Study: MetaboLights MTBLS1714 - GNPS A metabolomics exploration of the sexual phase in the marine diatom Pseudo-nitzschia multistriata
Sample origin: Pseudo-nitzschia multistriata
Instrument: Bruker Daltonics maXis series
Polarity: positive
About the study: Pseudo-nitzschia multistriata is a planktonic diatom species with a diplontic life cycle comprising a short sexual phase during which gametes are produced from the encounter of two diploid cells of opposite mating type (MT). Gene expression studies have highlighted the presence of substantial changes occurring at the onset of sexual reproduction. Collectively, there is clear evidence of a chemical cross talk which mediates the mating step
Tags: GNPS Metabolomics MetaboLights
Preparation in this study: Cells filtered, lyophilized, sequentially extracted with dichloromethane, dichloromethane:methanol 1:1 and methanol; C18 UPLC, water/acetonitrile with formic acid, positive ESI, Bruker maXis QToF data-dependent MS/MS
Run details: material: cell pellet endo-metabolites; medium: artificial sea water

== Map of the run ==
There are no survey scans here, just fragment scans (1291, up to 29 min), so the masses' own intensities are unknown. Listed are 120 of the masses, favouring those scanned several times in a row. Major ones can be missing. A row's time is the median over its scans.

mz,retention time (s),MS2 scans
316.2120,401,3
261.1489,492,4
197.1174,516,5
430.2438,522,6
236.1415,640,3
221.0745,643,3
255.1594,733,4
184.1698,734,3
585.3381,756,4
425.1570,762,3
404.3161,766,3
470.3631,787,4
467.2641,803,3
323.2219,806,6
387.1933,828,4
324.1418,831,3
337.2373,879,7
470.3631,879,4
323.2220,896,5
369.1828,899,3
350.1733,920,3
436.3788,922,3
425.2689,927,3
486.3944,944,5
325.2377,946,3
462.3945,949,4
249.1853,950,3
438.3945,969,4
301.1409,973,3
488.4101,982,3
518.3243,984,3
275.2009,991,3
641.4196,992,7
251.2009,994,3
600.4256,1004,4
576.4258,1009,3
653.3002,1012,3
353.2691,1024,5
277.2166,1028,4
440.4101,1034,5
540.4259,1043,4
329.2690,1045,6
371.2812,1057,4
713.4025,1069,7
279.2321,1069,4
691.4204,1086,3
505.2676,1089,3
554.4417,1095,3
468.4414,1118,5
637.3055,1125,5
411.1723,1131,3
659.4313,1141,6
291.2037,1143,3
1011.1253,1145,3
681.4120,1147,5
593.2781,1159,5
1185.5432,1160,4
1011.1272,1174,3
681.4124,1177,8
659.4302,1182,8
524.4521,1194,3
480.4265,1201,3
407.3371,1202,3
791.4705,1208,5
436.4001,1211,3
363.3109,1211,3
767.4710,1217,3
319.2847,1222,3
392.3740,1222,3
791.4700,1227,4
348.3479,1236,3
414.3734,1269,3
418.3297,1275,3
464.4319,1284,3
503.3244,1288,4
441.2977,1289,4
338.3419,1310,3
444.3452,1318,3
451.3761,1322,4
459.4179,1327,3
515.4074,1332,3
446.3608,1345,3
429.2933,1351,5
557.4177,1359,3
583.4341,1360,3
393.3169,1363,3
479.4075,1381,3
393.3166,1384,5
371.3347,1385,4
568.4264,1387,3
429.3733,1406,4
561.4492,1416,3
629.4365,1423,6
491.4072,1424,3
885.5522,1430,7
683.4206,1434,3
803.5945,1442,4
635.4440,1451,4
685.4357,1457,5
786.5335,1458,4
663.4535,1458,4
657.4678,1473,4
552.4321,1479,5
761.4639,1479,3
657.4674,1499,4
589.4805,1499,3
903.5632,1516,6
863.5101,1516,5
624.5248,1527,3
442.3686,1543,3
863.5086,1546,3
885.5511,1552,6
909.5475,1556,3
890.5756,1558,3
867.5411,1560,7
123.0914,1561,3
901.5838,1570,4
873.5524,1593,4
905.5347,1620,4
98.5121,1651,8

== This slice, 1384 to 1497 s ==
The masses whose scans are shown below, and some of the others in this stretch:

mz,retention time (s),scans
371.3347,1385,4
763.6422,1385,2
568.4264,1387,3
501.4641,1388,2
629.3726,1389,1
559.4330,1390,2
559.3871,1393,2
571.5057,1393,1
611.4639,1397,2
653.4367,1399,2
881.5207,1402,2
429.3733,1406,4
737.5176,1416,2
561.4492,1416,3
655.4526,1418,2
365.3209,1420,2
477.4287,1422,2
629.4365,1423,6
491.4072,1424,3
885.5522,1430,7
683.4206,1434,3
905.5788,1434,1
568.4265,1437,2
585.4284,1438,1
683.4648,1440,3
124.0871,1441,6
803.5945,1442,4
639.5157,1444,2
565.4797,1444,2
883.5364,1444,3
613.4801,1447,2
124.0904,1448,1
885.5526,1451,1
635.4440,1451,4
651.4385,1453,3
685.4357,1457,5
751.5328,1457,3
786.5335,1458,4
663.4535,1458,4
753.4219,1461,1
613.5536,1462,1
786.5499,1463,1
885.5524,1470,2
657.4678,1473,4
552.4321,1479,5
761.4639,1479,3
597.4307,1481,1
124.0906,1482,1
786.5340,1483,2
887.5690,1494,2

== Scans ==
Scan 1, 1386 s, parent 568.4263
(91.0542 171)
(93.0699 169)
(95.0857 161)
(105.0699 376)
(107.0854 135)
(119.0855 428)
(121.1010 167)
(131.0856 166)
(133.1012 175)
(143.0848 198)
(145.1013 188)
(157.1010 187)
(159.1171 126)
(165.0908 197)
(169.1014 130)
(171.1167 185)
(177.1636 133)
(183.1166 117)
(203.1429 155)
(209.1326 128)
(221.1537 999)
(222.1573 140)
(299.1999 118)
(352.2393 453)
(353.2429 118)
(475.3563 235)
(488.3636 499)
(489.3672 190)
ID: Small ions: 171.1167 C13H15+, 157.1010 C12H13+, 145.1013 C11H13+, 119.0855 C9H11+, 105.0699 C8H9+.

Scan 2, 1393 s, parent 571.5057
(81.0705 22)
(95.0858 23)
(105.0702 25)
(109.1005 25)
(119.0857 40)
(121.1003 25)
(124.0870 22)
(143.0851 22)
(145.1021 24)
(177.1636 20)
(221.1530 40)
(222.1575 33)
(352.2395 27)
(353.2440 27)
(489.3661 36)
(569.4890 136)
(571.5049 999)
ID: Small ions: 124.0870 C6H10N3+, 119.0857 C9H11+, 105.0702 C8H9+, 95.0858 C7H11+, 81.0705 C6H9+. Tentative formulas, best first: C33H67N2O5+ 0.26.

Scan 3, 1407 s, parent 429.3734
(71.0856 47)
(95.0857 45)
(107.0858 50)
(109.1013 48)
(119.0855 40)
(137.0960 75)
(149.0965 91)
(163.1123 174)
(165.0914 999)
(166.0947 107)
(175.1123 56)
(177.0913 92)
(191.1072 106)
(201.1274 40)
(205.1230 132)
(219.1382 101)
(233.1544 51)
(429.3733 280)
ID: Fragment formulas: 165.0914 C10H13O2+, 163.1123 C11H15O+. Composition C29H49O2+; not identified further. Estimated probability 0.98. Likely class: Prenol lipids.
Chance of each structure for C29H48O2 [M+H]+: Cc1c(C)c2c(c(C)c1O)CCC(C)(C=CCC(C)CCCC(C)CCCC(C)C)O2 0.26; none of these 0.74

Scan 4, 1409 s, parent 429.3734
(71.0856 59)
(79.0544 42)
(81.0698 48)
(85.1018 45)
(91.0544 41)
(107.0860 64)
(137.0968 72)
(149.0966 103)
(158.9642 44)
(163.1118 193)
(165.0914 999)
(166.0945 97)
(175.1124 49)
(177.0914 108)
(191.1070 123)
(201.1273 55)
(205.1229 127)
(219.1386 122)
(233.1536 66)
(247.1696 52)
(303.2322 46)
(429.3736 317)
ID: Peaks explained: 205.1229 C13H17O2+, 191.1070 C12H15O2+, 165.0914 C10H13O2+, 163.1118 C11H15O+. Composition C29H49O2+; not identified further. Estimated probability 0.99. Likely class: Prenol lipids.
Chance of each structure: Cc1c(C)c2c(c(C)c1O)C=CC(C)(CCCC(C)CCCC(C)CCCC(C)C)O2 as [M+H]+ 0.12; Tocopherylquinone, CC1=C(C)C(=O)C(CCC(C)(O)CCCC(C)CCCC(C)CCCC(C)C)=C(C)C1=O as [M+H-H2O]+ 0.09; Cc1c(C)c2c(c(C)c1O)CCC(C)(CCCC(C)CCCC(C)CCCC(C)(C)O)O2 as [M+H-H2O]+ 0.04; 13-hydroxy-alpha-tocopherol, Cc1c(C)c2c(c(C)c1O)CCC(C)(CCCC(C)CCCC(C)CCCC(C)CO)O2 as [M+H-H2O]+ 0.03; none of these 0.72

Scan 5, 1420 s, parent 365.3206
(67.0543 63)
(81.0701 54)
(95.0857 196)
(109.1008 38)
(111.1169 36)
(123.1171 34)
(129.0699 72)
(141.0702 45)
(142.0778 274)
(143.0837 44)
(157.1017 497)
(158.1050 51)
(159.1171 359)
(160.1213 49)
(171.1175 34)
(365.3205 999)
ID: Assigned ions: 159.1171 C12H15+, 157.1017 C12H13+, 129.0699 C10H9+, 95.0857 C7H11+, 81.0701 C6H9+, 67.0543 C5H7+. Best ion formula, uncertain: C27H41+. Estimated probability 0.82.

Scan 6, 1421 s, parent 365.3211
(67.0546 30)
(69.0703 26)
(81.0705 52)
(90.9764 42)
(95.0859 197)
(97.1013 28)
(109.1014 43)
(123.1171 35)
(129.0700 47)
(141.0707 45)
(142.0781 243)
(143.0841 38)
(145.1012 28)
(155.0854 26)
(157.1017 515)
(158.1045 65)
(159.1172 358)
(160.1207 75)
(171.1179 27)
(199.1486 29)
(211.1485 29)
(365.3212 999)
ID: Assigned product ions: 159.1172 C12H15+, 157.1017 C12H13+, 95.0859 C7H11+. C27H41+; most likely C27H44O2 as [M+H-2H2O]+. No structure assigned. Estimated probability 0.75. Likely class: Steroids and steroid derivatives.

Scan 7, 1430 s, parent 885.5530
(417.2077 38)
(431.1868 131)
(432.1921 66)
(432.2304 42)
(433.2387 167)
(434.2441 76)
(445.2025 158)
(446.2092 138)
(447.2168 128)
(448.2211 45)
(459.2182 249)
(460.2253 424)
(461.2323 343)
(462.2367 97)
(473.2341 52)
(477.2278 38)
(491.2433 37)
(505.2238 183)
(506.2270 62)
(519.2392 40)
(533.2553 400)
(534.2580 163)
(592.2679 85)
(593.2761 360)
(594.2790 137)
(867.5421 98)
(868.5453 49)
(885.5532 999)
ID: Losses from the precursor: H2O to 867.5421. Assigned product ions: 593.2761 C35H37N4O5+, 533.2553 C33H33N4O3+. C55H73N4O6+; most likely C55H72N4O6 as [M+H]+. No structure assigned. Estimated probability 0.82. Likely class: Tetrapyrroles and derivatives.

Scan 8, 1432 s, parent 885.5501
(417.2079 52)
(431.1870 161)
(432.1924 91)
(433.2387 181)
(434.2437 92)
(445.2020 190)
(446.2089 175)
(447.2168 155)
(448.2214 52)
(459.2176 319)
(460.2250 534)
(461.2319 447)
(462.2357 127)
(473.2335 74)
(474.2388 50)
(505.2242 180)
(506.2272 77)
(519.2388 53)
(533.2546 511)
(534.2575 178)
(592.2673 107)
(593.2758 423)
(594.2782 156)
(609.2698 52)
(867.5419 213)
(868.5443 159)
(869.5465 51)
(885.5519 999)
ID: Losses from the precursor: H2O to 867.5419. Peaks explained: 867.5419 C55H71N4O5+, 593.2758 C35H37N4O5+, 533.2546 C33H33N4O3+, 505.2242 C31H29N4O3+, 461.2319 C29H33O5+, 446.2089 C26H28N3O4+. C55H73N4O6+; most likely C55H72N4O6 as [M+H]+. No structure assigned. Estimated probability 0.82. Likely class: Tetrapyrroles and derivatives.

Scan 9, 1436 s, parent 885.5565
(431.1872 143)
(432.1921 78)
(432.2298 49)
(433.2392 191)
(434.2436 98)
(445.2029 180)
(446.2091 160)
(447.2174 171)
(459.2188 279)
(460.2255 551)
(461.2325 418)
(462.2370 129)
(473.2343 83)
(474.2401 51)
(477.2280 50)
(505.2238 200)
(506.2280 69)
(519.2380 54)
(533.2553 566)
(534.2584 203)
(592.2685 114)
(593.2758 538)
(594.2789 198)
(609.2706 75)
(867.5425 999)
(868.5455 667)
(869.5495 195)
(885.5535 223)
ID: Fragments: 867.5425 C55H71N4O5+, 593.2758 C35H37N4O5+, 533.2553 C33H33N4O3+. C55H73N4O6+; most likely C55H72N4O6 as [M+H]+. No structure assigned. Estimated probability 0.74.

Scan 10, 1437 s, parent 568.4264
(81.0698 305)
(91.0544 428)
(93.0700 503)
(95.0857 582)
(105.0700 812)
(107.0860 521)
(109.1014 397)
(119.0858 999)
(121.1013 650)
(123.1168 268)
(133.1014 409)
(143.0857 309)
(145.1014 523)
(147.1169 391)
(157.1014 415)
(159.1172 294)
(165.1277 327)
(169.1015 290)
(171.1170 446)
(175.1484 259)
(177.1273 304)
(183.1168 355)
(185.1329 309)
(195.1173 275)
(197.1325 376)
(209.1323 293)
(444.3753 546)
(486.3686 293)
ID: Small ions: 145.1014 C11H13+, 121.1013 C9H13+, 119.0858 C9H11+, 105.0700 C8H9+, 95.0857 C7H11+. Tentative formulas, best first: C38H54N3O+ 0.35.

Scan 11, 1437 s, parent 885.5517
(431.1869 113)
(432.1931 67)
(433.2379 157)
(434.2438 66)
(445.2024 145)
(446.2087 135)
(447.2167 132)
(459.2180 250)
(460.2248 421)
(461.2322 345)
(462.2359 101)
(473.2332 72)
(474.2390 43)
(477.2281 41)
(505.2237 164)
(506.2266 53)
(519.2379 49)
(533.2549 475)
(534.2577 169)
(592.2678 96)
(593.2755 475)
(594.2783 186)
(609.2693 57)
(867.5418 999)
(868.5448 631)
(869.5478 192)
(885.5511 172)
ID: Losses from the precursor: H2O to 867.5418. Fragments: 867.5418 C55H71N4O5+, 533.2549 C33H33N4O3+. C55H73N4O6+; most likely C55H72N4O6 as [M+H]+. No structure assigned. Estimated probability 0.74.

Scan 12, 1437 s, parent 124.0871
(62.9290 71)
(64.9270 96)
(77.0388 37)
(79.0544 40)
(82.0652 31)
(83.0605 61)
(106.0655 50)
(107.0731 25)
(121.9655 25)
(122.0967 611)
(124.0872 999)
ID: Fragment formulas: 83.0605 C4H7N2+, 82.0652 C5H8N+. Best ion formula, uncertain: C6H10N3+.

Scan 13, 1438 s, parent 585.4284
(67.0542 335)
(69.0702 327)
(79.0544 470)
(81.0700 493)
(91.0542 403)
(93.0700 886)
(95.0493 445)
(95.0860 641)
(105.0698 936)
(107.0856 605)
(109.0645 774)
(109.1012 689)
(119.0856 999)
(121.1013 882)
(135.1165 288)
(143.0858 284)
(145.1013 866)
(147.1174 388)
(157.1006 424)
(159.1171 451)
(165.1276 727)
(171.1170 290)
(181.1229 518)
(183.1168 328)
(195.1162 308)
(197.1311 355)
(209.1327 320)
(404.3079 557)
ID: Peaks explained: 119.0856 C9H11+, 105.0698 C8H9+, 93.0700 C7H9+. Likely Antheraxanthin, CC(C=CC=C(C)C=CC1=C(C)CC(O)CC1(C)C)=CC=CC=C(C)C=CC=C(C)C=CC12OC1(C)CC(O)CC2(C)C or a close isomer (C40H56O3, [M+H]+). Estimated probability 0.79. Likely class: Prenol lipids.
Chance of each structure for C40H56O3 [M+H]+: Antheraxanthin, CC(C=CC=C(C)C=CC1=C(C)CC(O)CC1(C)C)=CC=CC=C(C)C=CC=C(C)C=CC12OC1(C)CC(O)CC2(C)C 0.50; Flavoxanthin, CC(C=CC=C(C)C=CC1C(C)=CC(O)CC1(C)C)=CC=CC=C(C)C=CC=C(C)C1C=C2C(C)(C)CC(O)CC2(C)O1 0.14; CC(C=CC=C(C)C=CC1C(C)=CC(O)CC1(C)C)=CC=CC=C(C)C=CC=C(C)C=CC1(O)C(C)=CC(O)CC1(C)C 0.07; none of these 0.29

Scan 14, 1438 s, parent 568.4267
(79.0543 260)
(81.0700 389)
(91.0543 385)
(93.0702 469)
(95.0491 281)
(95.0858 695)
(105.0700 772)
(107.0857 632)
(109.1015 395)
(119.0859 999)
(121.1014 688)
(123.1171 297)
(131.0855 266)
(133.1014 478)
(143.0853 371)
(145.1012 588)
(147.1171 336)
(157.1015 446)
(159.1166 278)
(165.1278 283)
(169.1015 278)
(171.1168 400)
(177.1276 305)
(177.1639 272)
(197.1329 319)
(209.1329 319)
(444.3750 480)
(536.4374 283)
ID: Small ions: 121.1014 C9H13+, 119.0859 C9H11+, 107.0857 C8H11+, 105.0700 C8H9+, 95.0858 C7H11+. Tentative formulas, best first: C38H54N3O+ 0.35.

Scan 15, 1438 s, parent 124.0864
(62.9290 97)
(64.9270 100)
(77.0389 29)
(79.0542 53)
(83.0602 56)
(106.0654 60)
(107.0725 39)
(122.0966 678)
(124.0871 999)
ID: Small ions: 83.0602 C4H7N2+, 79.0542 C6H7+.

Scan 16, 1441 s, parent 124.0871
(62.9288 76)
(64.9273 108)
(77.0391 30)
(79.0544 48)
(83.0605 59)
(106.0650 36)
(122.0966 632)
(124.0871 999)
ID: Best ion formula, uncertain: C6H10N3+.

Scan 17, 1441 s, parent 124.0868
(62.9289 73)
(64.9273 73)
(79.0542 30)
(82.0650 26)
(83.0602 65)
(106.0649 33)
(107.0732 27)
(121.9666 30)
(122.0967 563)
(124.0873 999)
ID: Fragment formulas: 83.0602 C4H7N2+, 82.0650 C5H8N+. Best ion formula, uncertain: C6H10N3+.

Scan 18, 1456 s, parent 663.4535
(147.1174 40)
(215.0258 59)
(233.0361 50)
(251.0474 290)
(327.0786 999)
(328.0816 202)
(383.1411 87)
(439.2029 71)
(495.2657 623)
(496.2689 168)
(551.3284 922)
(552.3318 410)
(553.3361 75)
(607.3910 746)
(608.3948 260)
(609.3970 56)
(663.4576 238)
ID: Fragments: 607.3910 C38H56O4P+, 551.3284 C34H48O4P+, 327.0786 C18H16O4P+. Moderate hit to Tris(2,4-di-tert-butylphenyl)phosphate, CC(C)(C)c1ccc(OP(=O)(Oc2ccc(C(C)(C)C)cc2C(C)(C)C)Oc2ccc(C(C)(C)C)cc2C(C)(C)C)c(C(C)(C)C)c1; C42H63O4P as [M+H]+. The formula is firmer than the structure. Belongs to Organic acids and derivatives / Organic phosphoric acids and derivatives.

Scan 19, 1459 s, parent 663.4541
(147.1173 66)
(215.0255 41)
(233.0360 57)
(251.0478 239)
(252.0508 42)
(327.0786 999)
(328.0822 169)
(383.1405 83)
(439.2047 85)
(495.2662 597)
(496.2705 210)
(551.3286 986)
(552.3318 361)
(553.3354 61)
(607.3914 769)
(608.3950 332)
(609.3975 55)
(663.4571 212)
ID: Losses: C4H8 (butene) to 607.3914. Level 3: C42H63O4P | [M+H]+ | Tris(2,4-di-tert-butylphenyl)phosphate or isomer | CC(C)(C)c1ccc(OP(=O)(Oc2ccc(C(C)(C)C)cc2C(C)(C)C)Oc2ccc(C(C)(C)C)cc2C(C)(C)C)c(C(C)(C)C)c1. Compound class: Organic phosphoric acids and derivatives.

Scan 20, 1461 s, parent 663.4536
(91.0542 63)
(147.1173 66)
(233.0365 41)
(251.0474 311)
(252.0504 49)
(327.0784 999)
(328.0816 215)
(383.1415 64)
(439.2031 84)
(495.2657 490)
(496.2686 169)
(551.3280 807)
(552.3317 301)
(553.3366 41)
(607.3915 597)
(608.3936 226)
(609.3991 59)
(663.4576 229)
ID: Assigned product ions: 607.3915 C38H56O4P+, 551.3280 C34H48O4P+, 495.2657 C30H40O4P+, 439.2031 C26H32O4P+, 383.1415 C22H24O4P+, 327.0784 C18H16O4P+. [M+H]+ of C42H63O4P. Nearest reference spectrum Tris(2,4-di-tert-butylphenyl)phosphate, CC(C)(C)c1ccc(OP(=O)(Oc2ccc(C(C)(C)C)cc2C(C)(C)C)Oc2ccc(C(C)(C)C)cc2C(C)(C)C)c(C(C)(C)C)c1; the fit is partial, so an isomer is as likely. (Organic phosphoric acids and derivatives)

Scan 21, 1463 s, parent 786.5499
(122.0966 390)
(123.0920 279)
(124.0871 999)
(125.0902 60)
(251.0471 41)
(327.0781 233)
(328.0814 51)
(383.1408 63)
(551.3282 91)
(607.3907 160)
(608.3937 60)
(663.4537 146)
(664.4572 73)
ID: Small ions: 124.0871 C6H10N3+, 123.0920 C7H11N2+, 122.0966 C8H12N+.

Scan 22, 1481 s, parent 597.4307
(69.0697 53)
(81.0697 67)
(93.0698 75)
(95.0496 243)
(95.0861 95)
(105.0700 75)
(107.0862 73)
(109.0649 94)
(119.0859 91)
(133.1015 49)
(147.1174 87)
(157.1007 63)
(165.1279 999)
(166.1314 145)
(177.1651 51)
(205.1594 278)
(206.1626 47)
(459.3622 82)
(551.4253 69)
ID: Tentative formulas, best first: C41H57O3+ 0.88. The first would be C41H56O3 as [M+H]+. If C41H57O3+: assigned ions: 205.1594 C14H21O+, 165.1279 C11H17O+, 95.0496 C6H7O+.

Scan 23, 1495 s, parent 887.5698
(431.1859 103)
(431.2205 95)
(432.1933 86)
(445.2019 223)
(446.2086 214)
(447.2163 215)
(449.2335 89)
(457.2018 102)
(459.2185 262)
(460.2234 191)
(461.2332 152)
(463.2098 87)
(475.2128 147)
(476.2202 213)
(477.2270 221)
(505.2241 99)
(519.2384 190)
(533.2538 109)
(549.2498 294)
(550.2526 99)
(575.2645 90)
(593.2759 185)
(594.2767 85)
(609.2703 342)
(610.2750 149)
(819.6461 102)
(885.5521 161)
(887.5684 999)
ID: Assigned product ions: 609.2703 C35H37N4O6+, 549.2498 C33H33N4O4+, 477.2270 C29H33O6+, 447.2163 C28H31O5+. Best ion formula, uncertain: C55H75N4O6+. Estimated probability 0.64. Likely class: Tetrapyrroles and derivatives.
Chance of each structure for C55H74N4O6 [M+H]+: Bacteriochlorophyll B, CC=C1c2cc3[nH]c4c(c3C)C(=O)C(C(=O)OC)c4c3nc(cc4[nH]c(cc(n2)C1C)c(C(C)=O)c4C)C(C)C3CCC(=O)OCC=C(C)CCCC(C)CCCC(C)CCCC(C)C 0.23; none of these 0.77

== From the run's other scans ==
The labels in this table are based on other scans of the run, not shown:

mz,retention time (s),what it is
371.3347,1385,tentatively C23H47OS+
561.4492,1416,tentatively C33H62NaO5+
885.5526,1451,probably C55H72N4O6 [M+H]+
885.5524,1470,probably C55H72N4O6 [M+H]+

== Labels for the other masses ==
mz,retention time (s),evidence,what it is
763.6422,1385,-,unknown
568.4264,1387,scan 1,unknown
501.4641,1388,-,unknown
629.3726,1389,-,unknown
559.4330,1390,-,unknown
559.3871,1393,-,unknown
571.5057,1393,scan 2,unknown
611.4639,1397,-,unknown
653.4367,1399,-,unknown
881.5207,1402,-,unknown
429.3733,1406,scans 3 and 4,C29H49O2+
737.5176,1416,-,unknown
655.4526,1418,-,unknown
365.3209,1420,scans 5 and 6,probably C27H44O2 [M+H-2H2O]+
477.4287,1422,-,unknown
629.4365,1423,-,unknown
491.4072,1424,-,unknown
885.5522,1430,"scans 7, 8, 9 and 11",probably C55H72N4O6 [M+H]+
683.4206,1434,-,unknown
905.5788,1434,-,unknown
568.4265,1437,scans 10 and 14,unknown
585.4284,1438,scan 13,"likely Antheraxanthin or an isomer, C40H56O3 [M+H]+"
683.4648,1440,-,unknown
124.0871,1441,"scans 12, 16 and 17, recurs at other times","tentatively C6H10N3+ (perhaps background, or a peak's tail)"
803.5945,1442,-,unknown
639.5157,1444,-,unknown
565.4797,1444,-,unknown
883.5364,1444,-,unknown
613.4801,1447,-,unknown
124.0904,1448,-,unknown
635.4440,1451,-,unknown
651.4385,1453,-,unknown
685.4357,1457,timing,"probably [M+Na]+ of the molecule that gives 663.4535 (tentatively Tris(2,4-di-tert-butylphenyl)phosphate or an isomer), usually a lab contaminant"
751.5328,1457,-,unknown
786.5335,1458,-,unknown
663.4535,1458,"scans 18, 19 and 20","tentatively Tris(2,4-di-tert-butylphenyl)phosphate or an isomer, C42H63O4P [M+H]+, usually a lab contaminant"
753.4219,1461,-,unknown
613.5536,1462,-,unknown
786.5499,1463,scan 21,unknown
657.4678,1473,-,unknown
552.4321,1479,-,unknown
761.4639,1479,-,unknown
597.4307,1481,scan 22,unknown
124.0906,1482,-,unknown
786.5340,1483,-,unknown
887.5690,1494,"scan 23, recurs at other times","tentatively C55H75N4O6+ (perhaps background, or a peak's tail)"

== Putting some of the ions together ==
- At 1458 s, 2 masses probably come from one molecule, tentatively Tris(2,4-di-tert-butylphenyl)phosphate or an isomer (C42H63O4P), usually a lab contaminant: 663.4535 [M+H]+ and 685.4357 [M+Na]+.